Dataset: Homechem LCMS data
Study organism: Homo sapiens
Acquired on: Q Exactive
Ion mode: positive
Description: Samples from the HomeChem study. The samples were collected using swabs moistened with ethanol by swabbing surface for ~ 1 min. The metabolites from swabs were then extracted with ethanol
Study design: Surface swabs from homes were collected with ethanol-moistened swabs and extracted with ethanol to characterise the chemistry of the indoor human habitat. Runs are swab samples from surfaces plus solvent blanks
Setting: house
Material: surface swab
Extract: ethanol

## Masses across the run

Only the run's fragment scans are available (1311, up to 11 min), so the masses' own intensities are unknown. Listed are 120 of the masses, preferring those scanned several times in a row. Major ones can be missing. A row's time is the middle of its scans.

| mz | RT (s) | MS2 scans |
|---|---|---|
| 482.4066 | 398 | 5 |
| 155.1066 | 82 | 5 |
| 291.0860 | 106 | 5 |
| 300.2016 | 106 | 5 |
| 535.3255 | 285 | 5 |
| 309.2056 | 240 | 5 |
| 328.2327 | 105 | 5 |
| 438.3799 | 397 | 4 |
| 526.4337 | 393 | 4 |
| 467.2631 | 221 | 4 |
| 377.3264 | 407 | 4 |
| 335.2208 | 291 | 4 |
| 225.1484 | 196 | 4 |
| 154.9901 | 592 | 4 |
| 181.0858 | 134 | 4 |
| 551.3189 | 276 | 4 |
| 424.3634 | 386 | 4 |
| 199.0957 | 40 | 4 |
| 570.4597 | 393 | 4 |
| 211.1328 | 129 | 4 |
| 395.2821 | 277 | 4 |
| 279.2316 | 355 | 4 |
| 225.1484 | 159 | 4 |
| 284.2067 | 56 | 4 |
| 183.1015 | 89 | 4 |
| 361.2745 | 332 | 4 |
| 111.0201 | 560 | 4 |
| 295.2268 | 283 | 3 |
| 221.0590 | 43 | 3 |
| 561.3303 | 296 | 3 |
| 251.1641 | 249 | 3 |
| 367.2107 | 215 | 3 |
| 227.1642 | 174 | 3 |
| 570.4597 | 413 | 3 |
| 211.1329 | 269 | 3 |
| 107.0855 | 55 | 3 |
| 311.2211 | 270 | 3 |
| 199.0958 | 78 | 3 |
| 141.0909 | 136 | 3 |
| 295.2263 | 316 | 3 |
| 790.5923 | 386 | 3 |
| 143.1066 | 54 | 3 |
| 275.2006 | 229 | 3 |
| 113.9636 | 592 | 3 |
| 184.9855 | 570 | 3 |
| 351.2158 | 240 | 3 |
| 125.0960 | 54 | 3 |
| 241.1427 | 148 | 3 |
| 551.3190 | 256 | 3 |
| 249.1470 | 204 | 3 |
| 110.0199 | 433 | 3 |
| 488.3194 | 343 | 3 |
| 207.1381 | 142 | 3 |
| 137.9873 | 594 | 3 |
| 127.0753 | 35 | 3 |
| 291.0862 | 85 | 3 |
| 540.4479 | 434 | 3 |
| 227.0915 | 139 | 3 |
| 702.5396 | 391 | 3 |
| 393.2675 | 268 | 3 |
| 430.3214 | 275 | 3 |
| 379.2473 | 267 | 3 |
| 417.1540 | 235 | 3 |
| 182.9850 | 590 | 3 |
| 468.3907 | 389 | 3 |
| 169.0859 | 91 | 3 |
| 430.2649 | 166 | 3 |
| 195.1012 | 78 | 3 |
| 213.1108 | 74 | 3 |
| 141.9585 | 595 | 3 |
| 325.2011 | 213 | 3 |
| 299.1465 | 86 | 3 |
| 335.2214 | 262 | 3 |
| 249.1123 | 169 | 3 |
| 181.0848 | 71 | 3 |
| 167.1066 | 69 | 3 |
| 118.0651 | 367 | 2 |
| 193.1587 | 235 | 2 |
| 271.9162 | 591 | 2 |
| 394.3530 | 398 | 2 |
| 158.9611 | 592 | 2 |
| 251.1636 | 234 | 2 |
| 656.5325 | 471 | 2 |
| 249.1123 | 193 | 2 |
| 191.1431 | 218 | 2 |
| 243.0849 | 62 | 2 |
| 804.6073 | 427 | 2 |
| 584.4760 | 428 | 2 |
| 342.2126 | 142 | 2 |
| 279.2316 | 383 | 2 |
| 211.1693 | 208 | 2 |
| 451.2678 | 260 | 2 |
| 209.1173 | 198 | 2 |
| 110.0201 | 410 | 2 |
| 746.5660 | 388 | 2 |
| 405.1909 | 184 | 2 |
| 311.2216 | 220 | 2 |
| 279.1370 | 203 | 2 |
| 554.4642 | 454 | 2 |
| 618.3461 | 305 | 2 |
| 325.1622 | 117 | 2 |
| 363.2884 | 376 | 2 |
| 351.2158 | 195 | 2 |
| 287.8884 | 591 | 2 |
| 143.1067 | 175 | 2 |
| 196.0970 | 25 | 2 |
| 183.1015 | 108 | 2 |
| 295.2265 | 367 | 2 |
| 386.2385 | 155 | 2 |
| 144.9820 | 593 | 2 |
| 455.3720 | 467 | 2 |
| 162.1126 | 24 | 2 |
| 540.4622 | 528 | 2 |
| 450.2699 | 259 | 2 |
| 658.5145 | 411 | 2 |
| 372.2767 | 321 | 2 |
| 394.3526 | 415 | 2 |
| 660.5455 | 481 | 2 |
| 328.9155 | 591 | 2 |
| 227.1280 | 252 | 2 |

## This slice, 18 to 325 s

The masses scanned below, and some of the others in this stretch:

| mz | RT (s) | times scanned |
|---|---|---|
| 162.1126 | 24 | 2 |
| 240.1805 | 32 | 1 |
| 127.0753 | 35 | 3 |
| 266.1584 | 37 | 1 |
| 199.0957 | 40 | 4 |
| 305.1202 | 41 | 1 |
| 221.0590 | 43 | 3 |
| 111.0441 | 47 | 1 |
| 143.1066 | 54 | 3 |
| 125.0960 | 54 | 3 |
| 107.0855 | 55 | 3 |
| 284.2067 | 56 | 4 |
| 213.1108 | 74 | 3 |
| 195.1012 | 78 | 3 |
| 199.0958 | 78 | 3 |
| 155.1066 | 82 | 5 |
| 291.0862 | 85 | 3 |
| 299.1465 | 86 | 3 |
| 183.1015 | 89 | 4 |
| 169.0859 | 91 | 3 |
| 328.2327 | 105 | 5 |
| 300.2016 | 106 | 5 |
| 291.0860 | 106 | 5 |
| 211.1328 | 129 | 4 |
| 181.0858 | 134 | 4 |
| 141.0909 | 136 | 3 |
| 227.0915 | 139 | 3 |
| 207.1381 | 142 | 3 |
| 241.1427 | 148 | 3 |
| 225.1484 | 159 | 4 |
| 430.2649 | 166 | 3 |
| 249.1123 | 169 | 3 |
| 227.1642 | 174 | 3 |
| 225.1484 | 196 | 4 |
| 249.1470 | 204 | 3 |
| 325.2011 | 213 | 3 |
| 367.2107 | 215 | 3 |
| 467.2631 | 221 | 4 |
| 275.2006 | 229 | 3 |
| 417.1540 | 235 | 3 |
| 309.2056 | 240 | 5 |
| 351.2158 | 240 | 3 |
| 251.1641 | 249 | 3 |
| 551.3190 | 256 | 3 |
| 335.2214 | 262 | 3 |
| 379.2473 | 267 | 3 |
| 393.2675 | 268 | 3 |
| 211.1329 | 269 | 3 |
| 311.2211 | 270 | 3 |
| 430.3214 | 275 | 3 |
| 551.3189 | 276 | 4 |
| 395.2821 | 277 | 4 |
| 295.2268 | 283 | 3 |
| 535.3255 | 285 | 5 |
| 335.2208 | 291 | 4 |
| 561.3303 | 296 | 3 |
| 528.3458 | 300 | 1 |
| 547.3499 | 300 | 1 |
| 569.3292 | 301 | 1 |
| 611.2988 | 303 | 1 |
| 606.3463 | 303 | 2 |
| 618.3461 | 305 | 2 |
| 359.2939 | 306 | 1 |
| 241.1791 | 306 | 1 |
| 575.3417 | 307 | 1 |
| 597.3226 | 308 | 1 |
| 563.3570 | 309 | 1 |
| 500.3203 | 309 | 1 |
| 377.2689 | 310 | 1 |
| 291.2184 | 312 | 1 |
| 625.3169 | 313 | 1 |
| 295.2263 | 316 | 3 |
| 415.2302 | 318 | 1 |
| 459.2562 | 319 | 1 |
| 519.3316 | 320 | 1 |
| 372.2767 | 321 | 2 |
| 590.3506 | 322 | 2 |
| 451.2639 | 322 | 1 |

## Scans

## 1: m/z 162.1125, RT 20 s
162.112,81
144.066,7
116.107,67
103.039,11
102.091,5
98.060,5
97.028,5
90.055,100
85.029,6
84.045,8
Assigned ions: 116.107 C6H14NO+, 103.039 C4H7O3+, 98.060 C5H8NO+, 90.055 C3H8NO2+, 85.029 C4H5O2+, 84.045 C4H6NO+. Ion formula C7H16NO3+; adduct and structure open. (p = 1.00)

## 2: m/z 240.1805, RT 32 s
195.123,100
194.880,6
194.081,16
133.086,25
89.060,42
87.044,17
C10H26NO5+; most likely C10H22O5 as [M+NH4]+. No structure assigned. (p = 0.93). Class: Organooxygen compounds.
Chance of each structure for C10H22O5 [M+NH4]+: 3,6,9,12-Tetraoxatetradecan-1-ol, CCOCCOCCOCCOCCO, p=0.43 | other, p=0.57

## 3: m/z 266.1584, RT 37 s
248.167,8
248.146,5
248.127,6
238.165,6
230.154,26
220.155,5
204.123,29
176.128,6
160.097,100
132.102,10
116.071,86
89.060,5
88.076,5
C11H24NO6+; most likely C11H23NO6 as [M+H]+. No structure assigned. (p = 0.94). Class: Carboxylic acids and derivatives.
Chance of each structure for C11H23NO6 [M+H]+: O=CN(CCOCCO)CCOCCOCCO (in silico), p=0.12 | other, p=0.88

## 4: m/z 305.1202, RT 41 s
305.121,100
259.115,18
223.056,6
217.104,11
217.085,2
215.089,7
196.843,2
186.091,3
C11H22NaO8+; most likely C11H22O8 as [M+Na]+. No structure assigned. (p = 0.94).
Chance of each structure for C11H22O8 [M+Na]+: O=C(O)C(O)COCCOCCOCCOCCO (in silico), p=0.20 | other, p=0.80

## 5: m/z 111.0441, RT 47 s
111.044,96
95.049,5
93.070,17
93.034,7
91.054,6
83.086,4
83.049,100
Fragment formulas: 93.034 C6H5O+, 83.049 C5H7O+. Ion formula C6H7O2+; adduct and structure open. (p = 1.00)

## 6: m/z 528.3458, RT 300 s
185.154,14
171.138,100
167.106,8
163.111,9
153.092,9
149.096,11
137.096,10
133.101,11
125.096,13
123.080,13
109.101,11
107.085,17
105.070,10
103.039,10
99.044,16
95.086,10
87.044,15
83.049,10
By mass alone: 171.138 C10H19O2+, 123.080 C8H11O+, 107.085 C8H11+, 99.044 C5H7O2+, 87.044 C4H7O2+. Tentative formulas, best first: C28H51NO6P+, score 0.27.

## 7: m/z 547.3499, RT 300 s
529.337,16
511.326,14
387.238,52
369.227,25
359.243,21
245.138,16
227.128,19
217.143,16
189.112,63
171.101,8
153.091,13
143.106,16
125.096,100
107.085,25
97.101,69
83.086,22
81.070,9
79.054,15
C28H51O10+; most likely C28H50O10 as [M+H]+. No structure assigned. (p = 0.84)

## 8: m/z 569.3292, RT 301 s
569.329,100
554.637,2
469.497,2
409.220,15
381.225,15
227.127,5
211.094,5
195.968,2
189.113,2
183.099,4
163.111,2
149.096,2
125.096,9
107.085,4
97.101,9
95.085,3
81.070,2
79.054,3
Tentative composition C28H50NaO10+.

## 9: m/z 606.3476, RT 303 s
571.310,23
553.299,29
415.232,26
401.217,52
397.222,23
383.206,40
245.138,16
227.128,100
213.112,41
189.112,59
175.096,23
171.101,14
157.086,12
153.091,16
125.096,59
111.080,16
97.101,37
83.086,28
Precursor loses H2O + NH3 to 571.310. Tentative composition C29H52NO12+.

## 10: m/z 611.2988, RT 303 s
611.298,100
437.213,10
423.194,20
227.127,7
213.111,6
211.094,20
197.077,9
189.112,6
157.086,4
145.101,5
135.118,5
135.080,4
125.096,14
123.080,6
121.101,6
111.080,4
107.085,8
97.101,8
By mass alone: 145.101 C11H13+, 125.096 C8H13O+, 121.101 C9H13+, 107.085 C8H11+, 97.101 C7H13+.

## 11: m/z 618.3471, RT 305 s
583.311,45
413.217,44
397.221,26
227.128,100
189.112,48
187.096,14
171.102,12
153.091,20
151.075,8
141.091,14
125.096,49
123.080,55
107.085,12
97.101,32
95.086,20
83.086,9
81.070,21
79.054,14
Precursor loses H2O + NH3 to 583.311. By mass alone: 125.096 C8H13O+, 123.080 C8H11O+, 97.101 C7H13+, 95.086 C7H11+, 81.070 C6H9+. Tentative formulas, best first: C30H52NO12+, score 0.27.

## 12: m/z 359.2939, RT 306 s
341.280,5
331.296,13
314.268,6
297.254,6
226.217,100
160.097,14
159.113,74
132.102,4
By mass alone: 159.113 C7H15N2O2+.

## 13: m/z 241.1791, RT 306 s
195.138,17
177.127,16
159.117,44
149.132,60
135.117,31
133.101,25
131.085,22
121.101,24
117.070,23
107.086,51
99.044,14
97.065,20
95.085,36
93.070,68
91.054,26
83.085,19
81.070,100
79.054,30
Precursor loses C2H6O to 195.138. Tentatively the lipid FA 12:2;O ethyl ester (C14H24O3, [M+H]+). (p = 0.58)

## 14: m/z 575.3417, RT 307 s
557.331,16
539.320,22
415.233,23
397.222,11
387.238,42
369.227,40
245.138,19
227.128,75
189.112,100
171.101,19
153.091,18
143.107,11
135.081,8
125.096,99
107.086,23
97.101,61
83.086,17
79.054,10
Precursor loses H2O to 557.331, 2 H2O to 539.320. Fragments: 387.238 C20H35O7+, 369.227 C20H33O6+, 227.128 C12H19O4+, 189.112 C9H17O4+, 125.096 C8H13O+, 97.101 C7H13+. Tentative composition C29H51O11+.

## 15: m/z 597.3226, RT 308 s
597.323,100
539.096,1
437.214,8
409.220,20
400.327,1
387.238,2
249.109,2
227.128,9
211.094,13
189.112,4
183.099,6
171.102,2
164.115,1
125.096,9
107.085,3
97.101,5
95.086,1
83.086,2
Fragment formulas: 409.220 C20H34NaO7+, 227.128 C12H19O4+, 211.094 C9H16NaO4+, 125.096 C8H13O+. Tentative composition C29H50NaO11+.

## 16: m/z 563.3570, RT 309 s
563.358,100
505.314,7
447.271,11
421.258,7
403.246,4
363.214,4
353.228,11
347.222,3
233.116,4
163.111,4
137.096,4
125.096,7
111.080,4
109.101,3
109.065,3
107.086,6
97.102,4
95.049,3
C30H52NaO8+; most likely C30H52O8 as [M+Na]+. No structure assigned. A better scan would help confirm this. (p = 0.74)

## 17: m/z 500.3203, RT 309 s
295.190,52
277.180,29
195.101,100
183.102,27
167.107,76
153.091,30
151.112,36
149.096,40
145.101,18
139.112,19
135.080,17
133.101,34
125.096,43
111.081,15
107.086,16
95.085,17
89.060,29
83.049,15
C26H46NO8+; most likely C26H42O8 as [M+NH4]+. No structure assigned. A better scan would help confirm this. (p = 0.85)

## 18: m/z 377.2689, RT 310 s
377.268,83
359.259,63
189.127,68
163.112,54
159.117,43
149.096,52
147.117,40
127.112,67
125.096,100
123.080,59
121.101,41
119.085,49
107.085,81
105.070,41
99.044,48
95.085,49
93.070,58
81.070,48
Precursor loses H2O to 359.259. Tentative composition C23H37O4+. A better scan would help confirm this. (p = 0.78)

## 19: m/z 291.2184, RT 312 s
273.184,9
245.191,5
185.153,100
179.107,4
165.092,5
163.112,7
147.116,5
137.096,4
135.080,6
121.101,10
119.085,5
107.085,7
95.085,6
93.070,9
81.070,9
By mass alone: 81.070 C6H9+.

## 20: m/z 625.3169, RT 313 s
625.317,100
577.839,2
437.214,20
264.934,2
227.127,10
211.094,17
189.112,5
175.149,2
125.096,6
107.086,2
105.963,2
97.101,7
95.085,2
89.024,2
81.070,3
Assigned product ions: 437.214 C21H34NaO8+, 227.127 C12H19O4+, 211.094 C9H16NaO4+, 189.112 C9H17O4+, 125.096 C8H13O+, 97.101 C7H13+. Tentative composition C30H50NaO12+.

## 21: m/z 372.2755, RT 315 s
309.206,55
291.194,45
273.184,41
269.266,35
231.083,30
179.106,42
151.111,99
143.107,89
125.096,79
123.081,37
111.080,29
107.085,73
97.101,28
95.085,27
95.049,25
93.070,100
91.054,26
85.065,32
Tentative composition C20H38NO5+. A better scan would help confirm this. (p = 0.70)

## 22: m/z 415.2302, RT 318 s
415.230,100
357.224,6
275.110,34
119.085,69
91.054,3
Fragment formulas: 357.224 C17H34NaO6+, 275.110 C10H20NaO7+, 119.085 C9H11+, 91.054 C7H7+. [M+Na]+ of C19H36O8; best candidate, uncertain: CCCCCCCCC(=O)OCCOCCOCCOCCOCC(=O)O. (p = 0.61).
Chance of each structure for C19H36O8 [M+Na]+: CCCCCCCCC(=O)OCCOCCOCCOCCOCC(=O)O, p=0.61 | other, p=0.39

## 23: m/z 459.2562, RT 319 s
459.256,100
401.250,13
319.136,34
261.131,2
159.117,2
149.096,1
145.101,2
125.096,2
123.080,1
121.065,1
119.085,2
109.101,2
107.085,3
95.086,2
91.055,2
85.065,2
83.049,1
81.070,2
Likely CCCCCCCCC(=O)OCCOCCOCCOCCOCCOCC(=O)O (C21H40O9, [M+Na]+). (p = 0.72).
Chance of each structure for C21H40O9 [M+Na]+: CCCCCCCCC(=O)OCCOCCOCCOCCOCCOCC(=O)O, p=0.72 | other, p=0.28

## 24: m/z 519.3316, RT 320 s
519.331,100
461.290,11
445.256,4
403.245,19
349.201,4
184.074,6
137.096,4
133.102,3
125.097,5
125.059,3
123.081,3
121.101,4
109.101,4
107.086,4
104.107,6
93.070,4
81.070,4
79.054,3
Tentative composition C28H48NaO7+. A better scan would help confirm this. (p = 0.66)

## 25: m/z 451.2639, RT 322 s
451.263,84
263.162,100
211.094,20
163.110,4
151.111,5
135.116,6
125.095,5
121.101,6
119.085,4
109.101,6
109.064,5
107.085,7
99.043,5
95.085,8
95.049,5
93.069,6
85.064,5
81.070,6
By mass alone: 109.101 C8H13+, 107.085 C8H11+, 95.085 C7H11+, 93.069 C7H9+, 81.070 C6H9+.

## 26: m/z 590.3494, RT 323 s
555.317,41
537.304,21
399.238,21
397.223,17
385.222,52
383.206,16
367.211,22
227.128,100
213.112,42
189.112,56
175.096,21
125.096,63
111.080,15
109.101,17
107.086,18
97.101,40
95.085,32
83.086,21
By mass alone: 125.096 C8H13O+, 107.086 C8H11+, 97.101 C7H13+, 95.085 C7H11+, 83.086 C6H11+.

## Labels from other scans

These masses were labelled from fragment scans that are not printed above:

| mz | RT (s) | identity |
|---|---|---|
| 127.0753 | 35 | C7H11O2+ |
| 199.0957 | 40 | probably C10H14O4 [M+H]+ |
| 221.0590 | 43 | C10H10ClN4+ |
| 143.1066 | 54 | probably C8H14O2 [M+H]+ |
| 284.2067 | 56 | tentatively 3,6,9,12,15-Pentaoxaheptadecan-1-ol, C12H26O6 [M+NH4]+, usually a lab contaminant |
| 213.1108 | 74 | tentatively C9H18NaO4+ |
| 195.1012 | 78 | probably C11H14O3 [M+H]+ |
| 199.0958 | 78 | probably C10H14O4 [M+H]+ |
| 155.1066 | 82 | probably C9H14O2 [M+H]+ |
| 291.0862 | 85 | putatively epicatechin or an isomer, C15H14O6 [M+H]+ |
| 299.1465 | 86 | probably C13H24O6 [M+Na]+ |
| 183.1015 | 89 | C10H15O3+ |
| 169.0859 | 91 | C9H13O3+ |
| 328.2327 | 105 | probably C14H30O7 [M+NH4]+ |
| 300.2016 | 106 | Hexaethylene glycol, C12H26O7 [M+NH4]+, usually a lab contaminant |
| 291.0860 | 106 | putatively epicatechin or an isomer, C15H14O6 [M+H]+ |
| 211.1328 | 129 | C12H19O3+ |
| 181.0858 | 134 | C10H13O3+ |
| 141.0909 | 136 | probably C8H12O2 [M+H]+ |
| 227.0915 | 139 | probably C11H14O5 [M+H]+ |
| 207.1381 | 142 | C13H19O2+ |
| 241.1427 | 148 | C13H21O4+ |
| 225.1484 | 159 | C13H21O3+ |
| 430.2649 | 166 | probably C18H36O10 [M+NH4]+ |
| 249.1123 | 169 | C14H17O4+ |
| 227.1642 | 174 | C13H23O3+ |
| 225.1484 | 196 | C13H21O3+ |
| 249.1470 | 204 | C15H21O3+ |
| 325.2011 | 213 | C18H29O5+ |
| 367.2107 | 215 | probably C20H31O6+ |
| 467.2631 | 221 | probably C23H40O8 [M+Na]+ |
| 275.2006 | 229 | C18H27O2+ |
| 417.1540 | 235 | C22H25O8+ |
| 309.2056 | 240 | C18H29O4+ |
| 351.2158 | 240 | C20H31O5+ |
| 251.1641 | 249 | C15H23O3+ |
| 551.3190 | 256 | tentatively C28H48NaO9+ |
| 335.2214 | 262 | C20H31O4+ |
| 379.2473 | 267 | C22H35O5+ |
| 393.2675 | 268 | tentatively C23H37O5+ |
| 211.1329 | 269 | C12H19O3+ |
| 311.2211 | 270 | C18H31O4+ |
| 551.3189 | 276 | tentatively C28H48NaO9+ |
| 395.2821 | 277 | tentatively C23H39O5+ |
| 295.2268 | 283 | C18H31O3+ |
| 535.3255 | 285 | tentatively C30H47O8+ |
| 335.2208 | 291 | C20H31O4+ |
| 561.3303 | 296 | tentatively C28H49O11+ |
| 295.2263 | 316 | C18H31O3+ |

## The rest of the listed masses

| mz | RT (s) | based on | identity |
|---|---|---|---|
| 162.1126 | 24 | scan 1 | C7H16NO3+ |
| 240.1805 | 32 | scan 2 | probably C10H22O5 [M+NH4]+ |
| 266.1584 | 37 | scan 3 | probably C11H23NO6 [M+H]+ |
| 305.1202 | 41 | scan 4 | probably C11H22O8 [M+Na]+ |
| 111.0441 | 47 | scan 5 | C6H7O2+ |
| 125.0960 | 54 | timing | probably [M+H-H2O]+ of the molecule that gives 143.1066 (C8H14O2) |
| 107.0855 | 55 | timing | probably [M+H-2H2O]+ of the molecule that gives 143.1066 (C8H14O2) |
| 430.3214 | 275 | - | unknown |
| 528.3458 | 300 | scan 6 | unknown |
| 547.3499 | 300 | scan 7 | probably C28H50O10 [M+H]+ |
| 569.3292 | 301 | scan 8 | tentatively C28H50NaO10+ |
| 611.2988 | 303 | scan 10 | unknown |
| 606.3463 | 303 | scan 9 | tentatively C29H52NO12+ |
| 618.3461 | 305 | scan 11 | unknown |
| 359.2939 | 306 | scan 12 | unknown |
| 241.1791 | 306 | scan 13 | tentatively FA 12:2;O ethyl ester, C14H24O3 [M+H]+ |
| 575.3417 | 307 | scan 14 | tentatively C29H51O11+ |
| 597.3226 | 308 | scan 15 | tentatively C29H50NaO11+ |
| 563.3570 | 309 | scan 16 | probably C30H52O8 [M+Na]+ |
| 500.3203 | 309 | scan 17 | probably C26H42O8 [M+NH4]+ |
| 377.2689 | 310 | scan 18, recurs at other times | tentatively C23H37O4+ (perhaps background, or a peak's tail) |
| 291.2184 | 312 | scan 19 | unknown |
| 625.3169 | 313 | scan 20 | tentatively C30H50NaO12+ |
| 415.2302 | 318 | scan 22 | tentatively CCCCCCCCC(=O)OCCOCCOCCOCCOCC(=O)O, C19H36O8 [M+Na]+, usually a lab contaminant |
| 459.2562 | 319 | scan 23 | likely CCCCCCCCC(=O)OCCOCCOCCOCCOCCOCC(=O)O, C21H40O9 [M+Na]+, usually a lab contaminant |
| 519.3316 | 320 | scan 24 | tentatively C28H48NaO7+ |
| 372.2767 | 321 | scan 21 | tentatively C20H38NO5+ |
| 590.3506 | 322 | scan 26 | unknown |
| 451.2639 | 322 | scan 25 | unknown |

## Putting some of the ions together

- At 54 s, 3 masses probably come from one molecule, C8H14O2: 143.1066 [M+H]+, 125.0960 [M+H-H2O]+ and 107.0855 [M+H-2H2O]+.